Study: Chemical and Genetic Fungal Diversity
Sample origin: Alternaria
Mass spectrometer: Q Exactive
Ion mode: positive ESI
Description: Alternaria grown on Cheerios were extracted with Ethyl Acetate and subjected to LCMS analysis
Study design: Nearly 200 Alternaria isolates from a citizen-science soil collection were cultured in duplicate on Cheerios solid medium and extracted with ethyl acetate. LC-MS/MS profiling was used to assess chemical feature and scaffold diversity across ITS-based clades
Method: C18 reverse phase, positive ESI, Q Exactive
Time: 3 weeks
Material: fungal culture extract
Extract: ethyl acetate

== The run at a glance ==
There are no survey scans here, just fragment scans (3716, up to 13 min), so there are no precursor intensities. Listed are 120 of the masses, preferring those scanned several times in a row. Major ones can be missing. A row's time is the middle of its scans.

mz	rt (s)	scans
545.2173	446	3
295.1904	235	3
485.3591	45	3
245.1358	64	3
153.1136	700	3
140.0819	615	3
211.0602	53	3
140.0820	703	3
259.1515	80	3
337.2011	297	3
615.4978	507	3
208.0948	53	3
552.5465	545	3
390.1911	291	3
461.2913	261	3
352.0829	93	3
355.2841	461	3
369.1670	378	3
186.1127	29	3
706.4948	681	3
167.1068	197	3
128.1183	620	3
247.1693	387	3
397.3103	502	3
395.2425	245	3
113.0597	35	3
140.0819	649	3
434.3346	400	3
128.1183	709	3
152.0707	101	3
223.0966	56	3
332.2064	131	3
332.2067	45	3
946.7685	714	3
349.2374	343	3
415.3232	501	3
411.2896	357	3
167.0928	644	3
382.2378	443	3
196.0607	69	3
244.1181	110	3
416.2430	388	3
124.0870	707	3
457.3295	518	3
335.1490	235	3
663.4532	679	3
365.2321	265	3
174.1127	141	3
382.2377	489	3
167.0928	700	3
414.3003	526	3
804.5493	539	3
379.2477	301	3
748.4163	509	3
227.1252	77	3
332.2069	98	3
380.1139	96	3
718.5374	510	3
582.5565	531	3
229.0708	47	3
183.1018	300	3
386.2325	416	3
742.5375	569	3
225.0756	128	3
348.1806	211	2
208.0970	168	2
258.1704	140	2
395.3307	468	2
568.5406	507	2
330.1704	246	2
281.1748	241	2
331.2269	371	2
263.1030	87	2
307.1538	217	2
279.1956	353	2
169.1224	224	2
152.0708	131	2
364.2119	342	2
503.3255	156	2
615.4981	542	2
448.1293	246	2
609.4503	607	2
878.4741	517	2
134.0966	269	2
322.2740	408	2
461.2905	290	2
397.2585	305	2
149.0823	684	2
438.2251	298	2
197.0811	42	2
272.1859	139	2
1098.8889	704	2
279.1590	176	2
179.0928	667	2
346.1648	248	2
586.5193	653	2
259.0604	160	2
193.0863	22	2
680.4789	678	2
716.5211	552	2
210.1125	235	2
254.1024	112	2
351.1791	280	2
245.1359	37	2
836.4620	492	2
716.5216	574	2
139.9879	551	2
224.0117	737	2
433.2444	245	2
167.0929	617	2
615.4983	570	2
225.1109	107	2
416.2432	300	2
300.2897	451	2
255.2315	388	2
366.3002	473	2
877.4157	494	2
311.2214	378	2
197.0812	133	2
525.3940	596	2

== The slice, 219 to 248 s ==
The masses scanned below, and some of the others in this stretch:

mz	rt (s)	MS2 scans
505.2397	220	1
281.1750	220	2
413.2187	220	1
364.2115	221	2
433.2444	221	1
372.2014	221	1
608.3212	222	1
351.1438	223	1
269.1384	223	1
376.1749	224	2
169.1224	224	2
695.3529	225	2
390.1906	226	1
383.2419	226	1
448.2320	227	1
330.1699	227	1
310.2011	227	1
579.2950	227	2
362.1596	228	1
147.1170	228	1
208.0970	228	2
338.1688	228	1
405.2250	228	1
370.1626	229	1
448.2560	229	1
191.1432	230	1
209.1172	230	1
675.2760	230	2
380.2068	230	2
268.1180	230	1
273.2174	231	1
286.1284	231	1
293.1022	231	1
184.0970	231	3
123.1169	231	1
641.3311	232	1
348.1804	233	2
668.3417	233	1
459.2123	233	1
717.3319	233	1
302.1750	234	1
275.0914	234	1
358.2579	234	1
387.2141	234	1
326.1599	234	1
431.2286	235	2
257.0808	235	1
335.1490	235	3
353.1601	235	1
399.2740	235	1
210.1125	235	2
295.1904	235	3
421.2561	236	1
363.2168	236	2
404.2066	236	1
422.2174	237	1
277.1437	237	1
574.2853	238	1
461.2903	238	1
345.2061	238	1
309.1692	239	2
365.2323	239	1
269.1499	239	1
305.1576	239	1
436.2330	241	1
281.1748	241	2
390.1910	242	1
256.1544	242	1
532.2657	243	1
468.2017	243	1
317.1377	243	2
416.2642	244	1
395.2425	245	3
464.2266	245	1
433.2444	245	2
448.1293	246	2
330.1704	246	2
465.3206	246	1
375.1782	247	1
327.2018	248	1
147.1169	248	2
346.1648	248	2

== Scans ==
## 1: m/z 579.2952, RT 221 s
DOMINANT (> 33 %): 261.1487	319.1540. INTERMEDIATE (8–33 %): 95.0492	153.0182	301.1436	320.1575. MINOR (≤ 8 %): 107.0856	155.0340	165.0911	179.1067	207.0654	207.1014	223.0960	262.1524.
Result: Small ions: 165.0911 C10H13O2+, 155.0340 C7H7O4+, 107.0856 C8H11+, 95.0492 C6H7O+.

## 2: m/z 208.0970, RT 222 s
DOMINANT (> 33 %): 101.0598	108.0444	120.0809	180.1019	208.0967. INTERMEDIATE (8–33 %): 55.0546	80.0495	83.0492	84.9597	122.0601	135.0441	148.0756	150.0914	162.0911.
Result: Composition C11H14NO3+; not identified further.
Candidates, with the chance of each: 5-[2-formyl-5-(hydroxymethyl)pyrrol-1-yl]pentanoic acid, O=Cc1ccc(CO)n1CCCCC(=O)O as [M+H-H2O]+ (in silico) 6%; CC(C)C1C(=O)OCc2ccc(C=O)n21 as [M+H]+ 6%; CC(CC(=O)O)Cn1c(C=O)ccc1CO as [M+H-H2O]+ (in silico) 3%; other 85%
Peaks: m/z 55.0546 C4H7+; m/z 80.0495 C5H6N+; m/z 83.0492 C5H7O+; m/z 101.0598 C5H9O2+; m/z 108.0444 C6H6NO+; m/z 120.0809 C8H10N+; m/z 122.0601 C7H8NO+; m/z 135.0441 C8H7O2+; m/z 148.0756 C9H10NO+; m/z 150.0914 C9H12NO+; m/z 162.0911 C10H12NO+; m/z 180.1019 C10H14NO2+; m/z 208.0967 C11H14NO3+ (precursor)

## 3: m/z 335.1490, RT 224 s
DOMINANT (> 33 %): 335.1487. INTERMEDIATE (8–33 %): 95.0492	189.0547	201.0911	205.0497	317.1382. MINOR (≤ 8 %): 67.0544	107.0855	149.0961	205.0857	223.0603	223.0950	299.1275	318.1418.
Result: Composition C18H23O6+; not identified further.
Peaks: m/z 67.0544 C5H7+; m/z 95.0492 C6H7O+; m/z 107.0855 C8H11+; m/z 149.0961 C10H13O+; m/z 189.0547 C11H9O3+; m/z 201.0911 C13H13O2+; m/z 205.0497 C11H9O4+; m/z 205.0857 C12H13O3+; m/z 223.0603 C11H11O5+; m/z 299.1275 C18H19O4+; m/z 317.1382 C18H21O5+; m/z 335.1487 C18H23O6+ (precursor)

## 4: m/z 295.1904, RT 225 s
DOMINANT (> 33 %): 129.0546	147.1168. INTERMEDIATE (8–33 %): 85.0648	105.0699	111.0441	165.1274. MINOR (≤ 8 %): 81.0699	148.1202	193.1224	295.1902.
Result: Ion C17H27O4+, likely [M+H]+ of C17H26O4; structure open.
Peaks: m/z 81.0699 C6H9+; m/z 85.0648 C5H9O+; m/z 105.0699 C8H9+; m/z 111.0441 C6H7O2+; m/z 129.0546 C6H9O3+; m/z 165.1274 C11H17O+; m/z 193.1224 C12H17O2+; m/z 295.1902 C17H27O4+ (precursor)

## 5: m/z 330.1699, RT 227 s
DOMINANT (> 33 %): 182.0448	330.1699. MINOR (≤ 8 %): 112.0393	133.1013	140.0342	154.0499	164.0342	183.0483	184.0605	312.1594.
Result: Composition C19H24NO4+; not identified further.
Peaks: m/z 112.0393 C5H6NO2+; m/z 140.0342 C6H6NO3+; m/z 154.0499 C7H8NO3+; m/z 164.0342 C8H6NO3+; m/z 182.0448 C8H8NO4+; m/z 184.0605 C8H10NO4+; m/z 312.1594 C19H22NO3+; m/z 330.1699 C19H24NO4+ (precursor)

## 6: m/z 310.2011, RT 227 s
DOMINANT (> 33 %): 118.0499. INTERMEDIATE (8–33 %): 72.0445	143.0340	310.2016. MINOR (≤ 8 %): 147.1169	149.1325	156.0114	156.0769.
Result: Composition C17H28NO4+; not identified further.
Peaks: m/z 72.0445 C3H6NO+; m/z 118.0499 C4H8NO3+; m/z 143.0340 C6H7O4+; m/z 149.1325 C11H17+; m/z 310.2016 C17H28NO4+ (precursor)

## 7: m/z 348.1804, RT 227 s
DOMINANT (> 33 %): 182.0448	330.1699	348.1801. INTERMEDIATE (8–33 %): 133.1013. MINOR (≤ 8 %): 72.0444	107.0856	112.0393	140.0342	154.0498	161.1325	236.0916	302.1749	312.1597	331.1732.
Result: Composition C19H26NO5+; not identified further.
Peaks: m/z 72.0444 C3H6NO+; m/z 107.0856 C8H11+; m/z 112.0393 C5H6NO2+; m/z 140.0342 C6H6NO3+; m/z 154.0498 C7H8NO3+; m/z 161.1325 C12H17+; m/z 182.0448 C8H8NO4+; m/z 236.0916 C12H14NO4+; m/z 302.1749 C18H24NO3+; m/z 312.1597 C19H22NO3+; m/z 330.1699 C19H24NO4+; m/z 348.1801 C19H26NO5+ (precursor)

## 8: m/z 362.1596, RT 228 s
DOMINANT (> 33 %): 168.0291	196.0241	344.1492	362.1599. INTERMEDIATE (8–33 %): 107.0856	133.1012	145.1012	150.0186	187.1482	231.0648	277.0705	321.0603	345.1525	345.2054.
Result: Ion C19H24NO6+, likely [M+H]+ of C19H23NO6; structure open.
Peaks: m/z 107.0856 C8H11+; m/z 145.1012 C11H13+; m/z 150.0186 C7H4NO3+; m/z 168.0291 C7H6NO4+; m/z 187.1482 C14H19+; m/z 196.0241 C8H6NO5+; m/z 231.0648 C13H11O4+; m/z 277.0705 C14H13O6+; m/z 344.1492 C19H22NO5+; m/z 362.1599 C19H24NO6+ (precursor)

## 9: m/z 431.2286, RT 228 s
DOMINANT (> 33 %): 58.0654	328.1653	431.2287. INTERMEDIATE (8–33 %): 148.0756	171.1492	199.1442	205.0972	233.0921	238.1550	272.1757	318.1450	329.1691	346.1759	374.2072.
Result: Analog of Tentoxin (CC(C)CC1NC(=O)C(C)N(C)C(=O)CNC(=O)C(=Cc2ccccc2)N(C)C1=O); mass difference +15.9949, +O. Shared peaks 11, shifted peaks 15. Likely C22H30N4O5, observed as [M+H]+. Suggests an extra oxygen (hydroxylated or oxidized form). The formula is firmer than the structure.
Peaks: m/z 58.0654 C3H8N+; m/z 148.0756 C9H10NO+; m/z 171.1492 C9H19N2O+; m/z 199.1442 C10H19N2O2+; m/z 205.0972 C11H13N2O2+; m/z 233.0921 C12H13N2O3+; m/z 238.1550 C12H20N3O2+; m/z 272.1757 C16H22N3O+; m/z 318.1450 C16H20N3O4+; m/z 328.1653 C18H22N3O3+; m/z 346.1759 C18H24N3O4+; m/z 374.2072 C20H28N3O4+; m/z 431.2287 C22H31N4O5+ (precursor)

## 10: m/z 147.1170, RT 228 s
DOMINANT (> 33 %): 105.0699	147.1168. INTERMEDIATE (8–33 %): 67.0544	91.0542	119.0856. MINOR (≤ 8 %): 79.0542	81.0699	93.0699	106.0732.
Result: Composition C11H15+; not identified further.
Peaks: m/z 67.0544 C5H7+; m/z 79.0542 C6H7+; m/z 81.0699 C6H9+; m/z 91.0542 C7H7+; m/z 93.0699 C7H9+; m/z 105.0699 C8H9+; m/z 119.0856 C9H11+

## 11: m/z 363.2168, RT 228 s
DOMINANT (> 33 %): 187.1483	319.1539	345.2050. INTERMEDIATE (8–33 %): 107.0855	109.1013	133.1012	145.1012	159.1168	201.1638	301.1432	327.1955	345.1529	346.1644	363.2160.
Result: Composition C21H31O5+; not identified further.
Peaks: m/z 107.0855 C8H11+; m/z 109.1013 C8H13+; m/z 145.1012 C11H13+; m/z 159.1168 C12H15+; m/z 187.1483 C14H19+; m/z 201.1638 C15H21+; m/z 301.1432 C18H21O4+; m/z 319.1539 C18H23O5+; m/z 327.1955 C21H27O3+; m/z 345.2050 C21H29O4+; m/z 363.2160 C21H31O5+ (precursor)

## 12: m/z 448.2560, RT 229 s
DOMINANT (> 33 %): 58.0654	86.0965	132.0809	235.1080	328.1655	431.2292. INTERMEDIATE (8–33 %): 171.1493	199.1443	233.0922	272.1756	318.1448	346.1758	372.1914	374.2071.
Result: Ion C22H34N5O5+, likely [M+NH4]+ of C22H30N4O5; structure open.
Peaks: m/z 58.0654 C3H8N+; m/z 86.0965 C5H12N+; m/z 132.0809 C9H10N+; m/z 171.1493 C9H19N2O+; m/z 199.1443 C10H19N2O2+; m/z 233.0922 C12H13N2O3+; m/z 235.1080 C12H15N2O3+; m/z 272.1756 C16H22N3O+; m/z 318.1448 C16H20N3O4+; m/z 328.1655 C18H22N3O3+; m/z 346.1758 C18H24N3O4+; m/z 372.1914 C20H26N3O4+; m/z 374.2071 C20H28N3O4+; m/z 431.2292 C22H31N4O5+

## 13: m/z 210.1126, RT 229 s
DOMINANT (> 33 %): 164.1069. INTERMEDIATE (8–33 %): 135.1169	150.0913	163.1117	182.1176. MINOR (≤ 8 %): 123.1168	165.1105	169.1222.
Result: Composition C11H16NO3+; not identified further.
Peaks: m/z 123.1168 C9H15+; m/z 135.1169 C10H15+; m/z 150.0913 C9H12NO+; m/z 164.1069 C10H14NO+; m/z 182.1176 C10H16NO2+

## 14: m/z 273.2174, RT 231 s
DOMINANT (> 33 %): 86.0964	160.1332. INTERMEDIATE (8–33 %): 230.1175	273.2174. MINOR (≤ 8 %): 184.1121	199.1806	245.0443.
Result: Ion C14H29N2O3+, likely [M+H]+ of C14H28N2O3; structure open. Class: Carboxylic acids and derivatives.
Peaks: m/z 86.0964 C5H12N+; m/z 160.1332 C8H18NO2+; m/z 199.1806 C11H23N2O+; m/z 273.2174 C14H29N2O3+ (precursor)

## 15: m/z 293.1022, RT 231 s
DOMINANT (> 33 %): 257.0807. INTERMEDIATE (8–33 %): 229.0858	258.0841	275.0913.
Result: Altenuene, C15H16O6, [M+H]+, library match (level 2). SMILES COc1cc(O)c2c(c1)C1=CC(O)C(O)CC1(C)OC2=O.
Peaks: m/z 229.0858 C14H13O3+; m/z 257.0807 C15H13O4+; m/z 275.0913 C15H15O5+

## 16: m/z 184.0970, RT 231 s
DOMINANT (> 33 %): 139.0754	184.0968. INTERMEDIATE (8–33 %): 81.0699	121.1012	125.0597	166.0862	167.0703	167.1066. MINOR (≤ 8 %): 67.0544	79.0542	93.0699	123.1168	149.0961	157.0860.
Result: Ion C9H14NO3+, likely [M+H]+ of C9H13NO3; structure open.
Candidates for C9H13NO3 [M+H]+, with the chance of each: 3-Aipta, CC(=O)C1=C(O)C(C(C)C)NC1=O 20%; other 80%
Peaks: m/z 67.0544 C5H7+; m/z 79.0542 C6H7+; m/z 81.0699 C6H9+; m/z 93.0699 C7H9+; m/z 125.0597 C7H9O2+; m/z 139.0754 C8H11O2+; m/z 157.0860 C8H13O3+; m/z 166.0862 C9H12NO2+; m/z 167.0703 C9H11O3+; m/z 184.0968 C9H14NO3+ (precursor)

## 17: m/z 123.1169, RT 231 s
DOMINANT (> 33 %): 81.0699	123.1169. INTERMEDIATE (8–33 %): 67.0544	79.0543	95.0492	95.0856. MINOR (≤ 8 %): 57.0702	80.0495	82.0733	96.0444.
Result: Composition C9H15+; not identified further.
Peaks: m/z 57.0702 C4H9+; m/z 67.0544 C5H7+; m/z 79.0543 C6H7+; m/z 81.0699 C6H9+; m/z 95.0856 C7H11+; m/z 123.1169 C9H15+ (precursor)

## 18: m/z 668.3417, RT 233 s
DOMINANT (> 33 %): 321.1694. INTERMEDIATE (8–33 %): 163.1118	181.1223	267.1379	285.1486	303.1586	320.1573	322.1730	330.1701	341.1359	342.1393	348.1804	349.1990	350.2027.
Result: Small ions: 163.1118 C11H15O+.

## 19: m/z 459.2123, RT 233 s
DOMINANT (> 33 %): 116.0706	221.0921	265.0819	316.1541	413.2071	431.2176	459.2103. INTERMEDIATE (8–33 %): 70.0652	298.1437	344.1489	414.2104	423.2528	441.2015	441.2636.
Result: Composition C24H31N2O7+; not identified further. Class: Carboxylic acids and derivatives.
Peaks: m/z 70.0652 C4H8N+; m/z 116.0706 C5H10NO2+; m/z 221.0921 C11H13N2O3+; m/z 265.0819 C12H13N2O5+; m/z 298.1437 C18H20NO3+; m/z 316.1541 C18H22NO4+; m/z 344.1489 C19H22NO5+; m/z 413.2071 C23H29N2O5+; m/z 431.2176 C23H31N2O6+; m/z 441.2015 C24H29N2O6+; m/z 459.2103 C24H31N2O7+ (precursor)

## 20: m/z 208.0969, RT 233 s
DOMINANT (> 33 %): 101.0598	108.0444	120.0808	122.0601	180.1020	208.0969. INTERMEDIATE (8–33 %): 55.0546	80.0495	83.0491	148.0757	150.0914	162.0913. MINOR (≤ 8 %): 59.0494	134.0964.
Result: Composition C11H14NO3+; not identified further.
Candidates, with the chance of each: 5-[2-formyl-5-(hydroxymethyl)pyrrol-1-yl]pentanoic acid, O=Cc1ccc(CO)n1CCCCC(=O)O as [M+H-H2O]+ (in silico) 6%; CC(C)C1C(=O)OCc2ccc(C=O)n21 as [M+H]+ 6%; CC(CC(=O)O)Cn1c(C=O)ccc1CO as [M+H-H2O]+ (in silico) 3%; other 85%
Peaks: m/z 55.0546 C4H7+; m/z 59.0494 C3H7O+; m/z 80.0495 C5H6N+; m/z 83.0491 C5H7O+; m/z 101.0598 C5H9O2+; m/z 108.0444 C6H6NO+; m/z 120.0808 C8H10N+; m/z 122.0601 C7H8NO+; m/z 134.0964 C9H12N+; m/z 148.0757 C9H10NO+; m/z 150.0914 C9H12NO+; m/z 162.0913 C10H12NO+; m/z 180.1020 C10H14NO2+; m/z 208.0969 C11H14NO3+ (precursor)

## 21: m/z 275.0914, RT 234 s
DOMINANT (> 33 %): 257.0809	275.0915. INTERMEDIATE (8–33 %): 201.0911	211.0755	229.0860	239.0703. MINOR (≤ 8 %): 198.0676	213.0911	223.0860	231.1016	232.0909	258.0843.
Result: Ion C15H15O5+, likely [M+H]+ of C15H14O5; structure open. Class: Benzopyrans.
Candidates, with the chance of each: Altenuene, COc1cc(O)c2c(c1)C1=CC(O)C(O)CC1(C)OC2=O as [M+H-H2O]+ 6%; (R)Semivioxanthin, COc1cc(O)c2c(O)c3c(cc2c1)CC(C)OC3=O as [M+H]+ 5%; COc1cc(O)c2c(c1)C1=CC(=O)CCC1(C)OC2=O as [M+H]+ (in silico) 3%; other 86%
Peaks: m/z 201.0911 C13H13O2+; m/z 211.0755 C14H11O2+; m/z 213.0911 C14H13O2+; m/z 229.0860 C14H13O3+; m/z 231.1016 C14H15O3+; m/z 239.0703 C15H11O3+; m/z 257.0809 C15H13O4+; m/z 275.0915 C15H15O5+ (precursor)

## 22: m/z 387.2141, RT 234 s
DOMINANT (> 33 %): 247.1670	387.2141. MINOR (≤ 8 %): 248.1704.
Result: Ion C21H32NaO5+, likely [M+Na]+ of C21H32O5; structure open.
Candidates for C21H32O5 [M+Na]+, with the chance of each: Talarolutin B, CC1CC(=O)C2=C(O1)OC1(C)CCC3C(C)(C)C(O)CC(O)C3(C)C1C2 22%; Tricycloalternarene 6a, CC(CCC(O)C(C)(C)O)C1=CCC2(C)OC3=C(CC12)C(=O)CCC3O 11%; Tricycloalternarene E, CC(CO)CCCC(C)C1=CCC2(C)OC3=C(CC12O)C(=O)C(O)CC3 11%; Tricycloalternarene 6b, CC(CCC(O)C(C)(C)O)C1=CCC2(C)OC3=C(CC12)C(=O)C(O)CC3 8%; other 48%
Peaks: m/z 247.1670 C14H24NaO2+; m/z 387.2141 C21H32NaO5+ (precursor)

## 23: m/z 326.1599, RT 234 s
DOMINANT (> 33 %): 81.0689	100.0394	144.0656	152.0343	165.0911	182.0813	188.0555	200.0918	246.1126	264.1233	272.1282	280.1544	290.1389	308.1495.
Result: Ion C16H24NO6+, likely [M+H]+ of C16H23NO6; structure open.
Peaks: m/z 81.0689 C6H9+; m/z 100.0394 C4H6NO2+; m/z 144.0656 C6H10NO3+; m/z 152.0343 C7H6NO3+; m/z 165.0911 C10H13O2+; m/z 182.0813 C9H12NO3+; m/z 188.0555 C7H10NO5+; m/z 200.0918 C9H14NO4+; m/z 246.1126 C14H16NO3+; m/z 264.1233 C14H18NO4+; m/z 272.1282 C16H18NO3+; m/z 280.1544 C15H22NO4+; m/z 290.1389 C16H20NO4+; m/z 308.1495 C16H22NO5+

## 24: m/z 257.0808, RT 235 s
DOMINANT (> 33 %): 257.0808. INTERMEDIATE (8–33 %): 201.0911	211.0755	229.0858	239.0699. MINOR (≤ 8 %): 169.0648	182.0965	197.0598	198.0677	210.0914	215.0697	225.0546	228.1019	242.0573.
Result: Elutes with scan 21, and together they fit one molecule, C15H14O5, as [M+H]+ there and [M+H-H2O]+ here. That would make the ion C15H13O4+.
Peaks: m/z 169.0648 C12H9O+; m/z 197.0598 C13H9O2+; m/z 198.0677 C13H10O2+•; m/z 201.0911 C13H13O2+; m/z 211.0755 C14H11O2+; m/z 215.0697 C13H11O3+; m/z 225.0546 C14H9O3+; m/z 229.0858 C14H13O3+; m/z 239.0699 C15H11O3+; m/z 242.0573 C14H10O4+•; m/z 257.0808 C15H13O4+ (precursor)

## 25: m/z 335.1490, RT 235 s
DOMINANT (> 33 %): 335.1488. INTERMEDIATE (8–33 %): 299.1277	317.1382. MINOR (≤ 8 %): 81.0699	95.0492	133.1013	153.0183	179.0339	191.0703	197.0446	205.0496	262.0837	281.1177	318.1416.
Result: Tentative composition C18H23O6+.
Peaks: m/z 81.0699 C6H9+; m/z 95.0492 C6H7O+; m/z 153.0183 C7H5O4+; m/z 179.0339 C9H7O4+; m/z 191.0703 C11H11O3+; m/z 197.0446 C9H9O5+; m/z 205.0496 C11H9O4+; m/z 262.0837 C14H14O5+•; m/z 281.1177 C18H17O3+; m/z 299.1277 C18H19O4+; m/z 317.1382 C18H21O5+; m/z 335.1488 C18H23O6+ (precursor)

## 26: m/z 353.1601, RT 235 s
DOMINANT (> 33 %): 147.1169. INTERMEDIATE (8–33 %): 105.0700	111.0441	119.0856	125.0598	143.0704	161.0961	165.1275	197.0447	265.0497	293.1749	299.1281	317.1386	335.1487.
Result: Ion C18H25O7+, likely [M+H]+ of C18H24O7; structure open.
Candidates for C18H24O7 [M+H]+, with the chance of each: CC1C2OC3=C(C(=O)OC3(C)O)C(=O)C1(C)C1CCCCC1(O)C2O 10%; CC(=O)C1=C(C(=O)O)OC2C(O)C3(O)CCCCC3C(C)(C1=O)C2C 4%; other 86%
Peaks: m/z 105.0700 C8H9+; m/z 111.0441 C6H7O2+; m/z 119.0856 C9H11+; m/z 125.0598 C7H9O2+; m/z 143.0704 C7H11O3+; m/z 161.0961 C11H13O+; m/z 165.1275 C11H17O+; m/z 197.0447 C9H9O5+; m/z 299.1281 C18H19O4+; m/z 317.1386 C18H21O5+; m/z 335.1487 C18H23O6+

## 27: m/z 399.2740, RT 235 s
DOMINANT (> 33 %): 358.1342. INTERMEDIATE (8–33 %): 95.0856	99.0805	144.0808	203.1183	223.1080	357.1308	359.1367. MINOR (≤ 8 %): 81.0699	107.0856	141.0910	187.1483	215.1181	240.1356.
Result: Tentative composition C22H39O6+. This scan alone may not settle the call. Some main peaks are unassigned, so the spectrum may be mixed.

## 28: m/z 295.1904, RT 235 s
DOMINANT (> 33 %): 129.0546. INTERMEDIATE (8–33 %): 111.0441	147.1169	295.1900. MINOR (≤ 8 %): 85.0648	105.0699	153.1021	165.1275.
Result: Composition C17H27O4+; not identified further.
Peaks: m/z 85.0648 C5H9O+; m/z 105.0699 C8H9+; m/z 111.0441 C6H7O2+; m/z 129.0546 C6H9O3+; m/z 165.1275 C11H17O+; m/z 295.1900 C17H27O4+ (precursor)

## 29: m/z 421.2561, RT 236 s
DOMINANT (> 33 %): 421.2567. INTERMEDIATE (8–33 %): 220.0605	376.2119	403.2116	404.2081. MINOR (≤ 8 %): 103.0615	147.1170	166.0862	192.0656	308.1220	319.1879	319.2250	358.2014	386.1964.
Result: Tentative composition C22H38NaO6+. This ion alone may not settle the call.

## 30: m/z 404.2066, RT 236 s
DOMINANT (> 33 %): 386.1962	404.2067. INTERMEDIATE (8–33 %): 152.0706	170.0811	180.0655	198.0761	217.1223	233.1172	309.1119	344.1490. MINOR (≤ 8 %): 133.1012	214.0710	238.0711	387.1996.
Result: Composition C22H30NO6+; not identified further.
Peaks: m/z 152.0706 C8H10NO2+; m/z 170.0811 C8H12NO3+; m/z 180.0655 C9H10NO3+; m/z 198.0761 C9H12NO4+; m/z 214.0710 C9H12NO5+; m/z 217.1223 C14H17O2+; m/z 233.1172 C14H17O3+; m/z 238.0711 C11H12NO5+; m/z 309.1119 C19H17O4+; m/z 344.1490 C19H22NO5+; m/z 386.1962 C22H28NO5+; m/z 404.2067 C22H30NO6+ (precursor)

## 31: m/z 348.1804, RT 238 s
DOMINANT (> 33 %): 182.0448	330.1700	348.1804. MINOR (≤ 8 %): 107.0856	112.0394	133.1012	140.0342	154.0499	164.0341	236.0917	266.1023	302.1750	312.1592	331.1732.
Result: Ion C19H26NO5+, likely [M+H]+ of C19H25NO5; structure open.
Peaks: m/z 107.0856 C8H11+; m/z 112.0394 C5H6NO2+; m/z 140.0342 C6H6NO3+; m/z 154.0499 C7H8NO3+; m/z 164.0341 C8H6NO3+; m/z 182.0448 C8H8NO4+; m/z 236.0917 C12H14NO4+; m/z 266.1023 C13H16NO5+; m/z 302.1750 C18H24NO3+; m/z 312.1592 C19H22NO3+; m/z 330.1700 C19H24NO4+; m/z 348.1804 C19H26NO5+ (precursor)

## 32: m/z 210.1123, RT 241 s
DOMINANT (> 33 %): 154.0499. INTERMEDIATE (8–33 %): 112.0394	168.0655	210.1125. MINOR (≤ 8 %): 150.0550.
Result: Ion C11H16NO3+, likely [M+H]+ of C11H15NO3; structure open.
Peaks: m/z 112.0394 C5H6NO2+; m/z 150.0550 C8H8NO2+; m/z 154.0499 C7H8NO3+; m/z 168.0655 C8H10NO3+; m/z 210.1125 C11H16NO3+ (precursor)

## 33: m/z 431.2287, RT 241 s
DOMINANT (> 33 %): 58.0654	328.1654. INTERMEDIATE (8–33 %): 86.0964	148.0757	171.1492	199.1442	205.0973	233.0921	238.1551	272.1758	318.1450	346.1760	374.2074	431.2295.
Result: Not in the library, but it fragments like Tentoxin (CC(C)CC1NC(=O)C(C)N(C)C(=O)CNC(=O)C(=Cc2ccccc2)N(C)C1=O) offset by +15.9949 = +O. (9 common, 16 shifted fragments) Formula C22H30N4O5, [M+H]+. Probably an extra oxygen (hydroxylated or oxidized form); the site is not known. The formula is firmer than the structure.
Peaks: m/z 58.0654 C3H8N+; m/z 86.0964 C5H12N+; m/z 148.0757 C9H10NO+; m/z 171.1492 C9H19N2O+; m/z 199.1442 C10H19N2O2+; m/z 205.0973 C11H13N2O2+; m/z 233.0921 C12H13N2O3+; m/z 238.1551 C12H20N3O2+; m/z 272.1758 C16H22N3O+; m/z 318.1450 C16H20N3O4+; m/z 328.1654 C18H22N3O3+; m/z 346.1760 C18H24N3O4+; m/z 374.2074 C20H28N3O4+; m/z 431.2295 C22H31N4O5+ (precursor)

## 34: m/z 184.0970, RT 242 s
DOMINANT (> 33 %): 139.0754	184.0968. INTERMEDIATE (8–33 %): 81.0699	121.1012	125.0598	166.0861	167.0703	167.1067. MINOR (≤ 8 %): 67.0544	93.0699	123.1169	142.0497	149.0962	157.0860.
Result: Ion C9H14NO3+, likely [M+H]+ of C9H13NO3; structure open.
Candidates for C9H13NO3 [M+H]+, with the chance of each: 3-Aipta, CC(=O)C1=C(O)C(C(C)C)NC1=O 10%; other 90%
Peaks: m/z 67.0544 C5H7+; m/z 81.0699 C6H9+; m/z 93.0699 C7H9+; m/z 125.0598 C7H9O2+; m/z 139.0754 C8H11O2+; m/z 142.0497 C6H8NO3+; m/z 157.0860 C8H13O3+; m/z 166.0861 C9H12NO2+; m/z 167.0703 C9H11O3+; m/z 184.0968 C9H14NO3+ (precursor)

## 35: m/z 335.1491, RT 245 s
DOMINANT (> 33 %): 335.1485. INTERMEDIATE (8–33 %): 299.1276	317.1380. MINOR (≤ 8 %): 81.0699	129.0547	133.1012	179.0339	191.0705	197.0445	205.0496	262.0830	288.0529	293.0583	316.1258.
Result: Tentative composition C18H23O6+.
Peaks: m/z 81.0699 C6H9+; m/z 129.0547 C6H9O3+; m/z 179.0339 C9H7O4+; m/z 191.0705 C11H11O3+; m/z 197.0445 C9H9O5+; m/z 205.0496 C11H9O4+; m/z 262.0830 C14H14O5+•; m/z 299.1276 C18H19O4+; m/z 317.1380 C18H21O5+; m/z 335.1485 C18H23O6+ (precursor)

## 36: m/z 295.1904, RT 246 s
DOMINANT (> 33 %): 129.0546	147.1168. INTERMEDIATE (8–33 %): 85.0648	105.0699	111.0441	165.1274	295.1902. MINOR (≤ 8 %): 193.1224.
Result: Ion C17H27O4+, likely [M+H]+ of C17H26O4; structure open.
Peaks: m/z 85.0648 C5H9O+; m/z 105.0699 C8H9+; m/z 111.0441 C6H7O2+; m/z 129.0546 C6H9O3+; m/z 165.1274 C11H17O+; m/z 193.1224 C12H17O2+; m/z 295.1902 C17H27O4+ (precursor)

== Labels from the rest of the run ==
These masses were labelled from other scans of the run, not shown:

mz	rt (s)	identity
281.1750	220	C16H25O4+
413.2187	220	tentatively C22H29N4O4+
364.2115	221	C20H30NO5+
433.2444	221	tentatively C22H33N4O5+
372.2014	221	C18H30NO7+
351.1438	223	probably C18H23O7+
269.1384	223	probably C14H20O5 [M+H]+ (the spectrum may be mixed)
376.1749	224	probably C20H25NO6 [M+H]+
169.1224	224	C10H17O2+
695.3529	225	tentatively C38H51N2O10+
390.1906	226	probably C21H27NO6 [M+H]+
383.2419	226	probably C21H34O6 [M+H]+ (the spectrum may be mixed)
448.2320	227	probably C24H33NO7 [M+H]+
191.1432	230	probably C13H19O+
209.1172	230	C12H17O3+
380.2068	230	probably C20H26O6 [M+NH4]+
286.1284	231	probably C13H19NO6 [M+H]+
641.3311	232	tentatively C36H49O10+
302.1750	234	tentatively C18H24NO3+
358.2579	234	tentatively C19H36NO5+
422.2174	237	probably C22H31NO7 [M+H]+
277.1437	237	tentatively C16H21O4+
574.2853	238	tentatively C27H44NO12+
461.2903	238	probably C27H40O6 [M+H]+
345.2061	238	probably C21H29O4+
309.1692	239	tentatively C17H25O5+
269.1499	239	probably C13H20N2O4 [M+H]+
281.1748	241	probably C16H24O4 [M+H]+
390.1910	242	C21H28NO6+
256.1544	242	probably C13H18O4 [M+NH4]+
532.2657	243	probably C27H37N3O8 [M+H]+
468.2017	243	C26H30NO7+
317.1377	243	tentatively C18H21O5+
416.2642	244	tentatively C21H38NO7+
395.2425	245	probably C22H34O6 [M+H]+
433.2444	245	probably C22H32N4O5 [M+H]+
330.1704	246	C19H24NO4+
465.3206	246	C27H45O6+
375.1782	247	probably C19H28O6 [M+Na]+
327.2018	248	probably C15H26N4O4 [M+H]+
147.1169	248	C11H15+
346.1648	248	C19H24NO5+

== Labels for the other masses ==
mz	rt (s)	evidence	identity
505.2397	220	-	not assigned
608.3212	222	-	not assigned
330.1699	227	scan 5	C19H24NO4+
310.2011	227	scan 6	C17H28NO4+
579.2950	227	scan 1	not assigned
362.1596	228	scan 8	probably C19H23NO6 [M+H]+
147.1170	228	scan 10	C11H15+
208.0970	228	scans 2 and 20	C11H14NO3+
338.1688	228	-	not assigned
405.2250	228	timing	probably [M+Na]+ of the molecule that gives 383.2419 (C21H34O6)
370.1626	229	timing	probably [M+Na]+ of the molecule that gives 348.1804 (C19H25NO5)
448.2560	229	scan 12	probably C22H30N4O5 [M+NH4]+
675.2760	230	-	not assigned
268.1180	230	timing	probably [M+H-H2O]+ of the molecule that gives 286.1284 (C13H19NO6)
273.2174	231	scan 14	probably C14H28N2O3 [M+H]+
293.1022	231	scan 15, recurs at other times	putatively Altenuene, C15H16O6 [M+H]+ (perhaps background, or a peak's tail)
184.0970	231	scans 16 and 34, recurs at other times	probably C9H13NO3 [M+H]+ (perhaps background, or a peak's tail)
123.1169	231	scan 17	C9H15+
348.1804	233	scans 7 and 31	probably C19H25NO5 [M+H]+
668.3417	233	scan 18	not assigned
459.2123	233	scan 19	C24H31N2O7+
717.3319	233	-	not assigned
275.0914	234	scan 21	probably C15H14O5 [M+H]+
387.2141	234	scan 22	probably C21H32O5 [M+Na]+
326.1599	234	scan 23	probably C16H23NO6 [M+H]+
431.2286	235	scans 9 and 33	probably C22H30N4O5 [M+H]+
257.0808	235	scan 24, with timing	probably [M+H-H2O]+ of the molecule that gives 275.0914 (C15H14O5)
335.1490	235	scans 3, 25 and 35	C18H23O6+
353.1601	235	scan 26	probably C18H24O7 [M+H]+
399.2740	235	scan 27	tentatively C22H39O6+ (the spectrum may be mixed)
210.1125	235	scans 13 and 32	probably C11H15NO3 [M+H]+
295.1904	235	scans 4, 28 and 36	probably C17H26O4 [M+H]+
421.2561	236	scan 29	tentatively C22H38NaO6+
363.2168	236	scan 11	C21H31O5+
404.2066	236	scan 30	C22H30NO6+
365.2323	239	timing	probably [M+H]+ of the molecule that gives 387.2141 (C21H32O5)
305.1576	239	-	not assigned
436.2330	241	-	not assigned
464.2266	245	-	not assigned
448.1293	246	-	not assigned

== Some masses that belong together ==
- At 226 s, 2 masses probably come from one molecule, C21H34O6: 383.2419 [M+H]+ and 405.2250 [M+Na]+.
- At 231 s, 2 masses probably come from one molecule, C13H19NO6: 286.1284 [M+H]+ and 268.1180 [M+H-H2O]+.
- At 233 s, 2 masses probably come from one molecule, C19H25NO5: 348.1804 [M+H]+ and 370.1626 [M+Na]+.
- At 234 s, 2 masses probably come from one molecule, C15H14O5: 275.0914 [M+H]+ and 257.0808 [M+H-H2O]+.
- At 234 s, 2 masses probably come from one molecule, C21H32O5: 387.2141 [M+Na]+ and 365.2323 [M+H]+.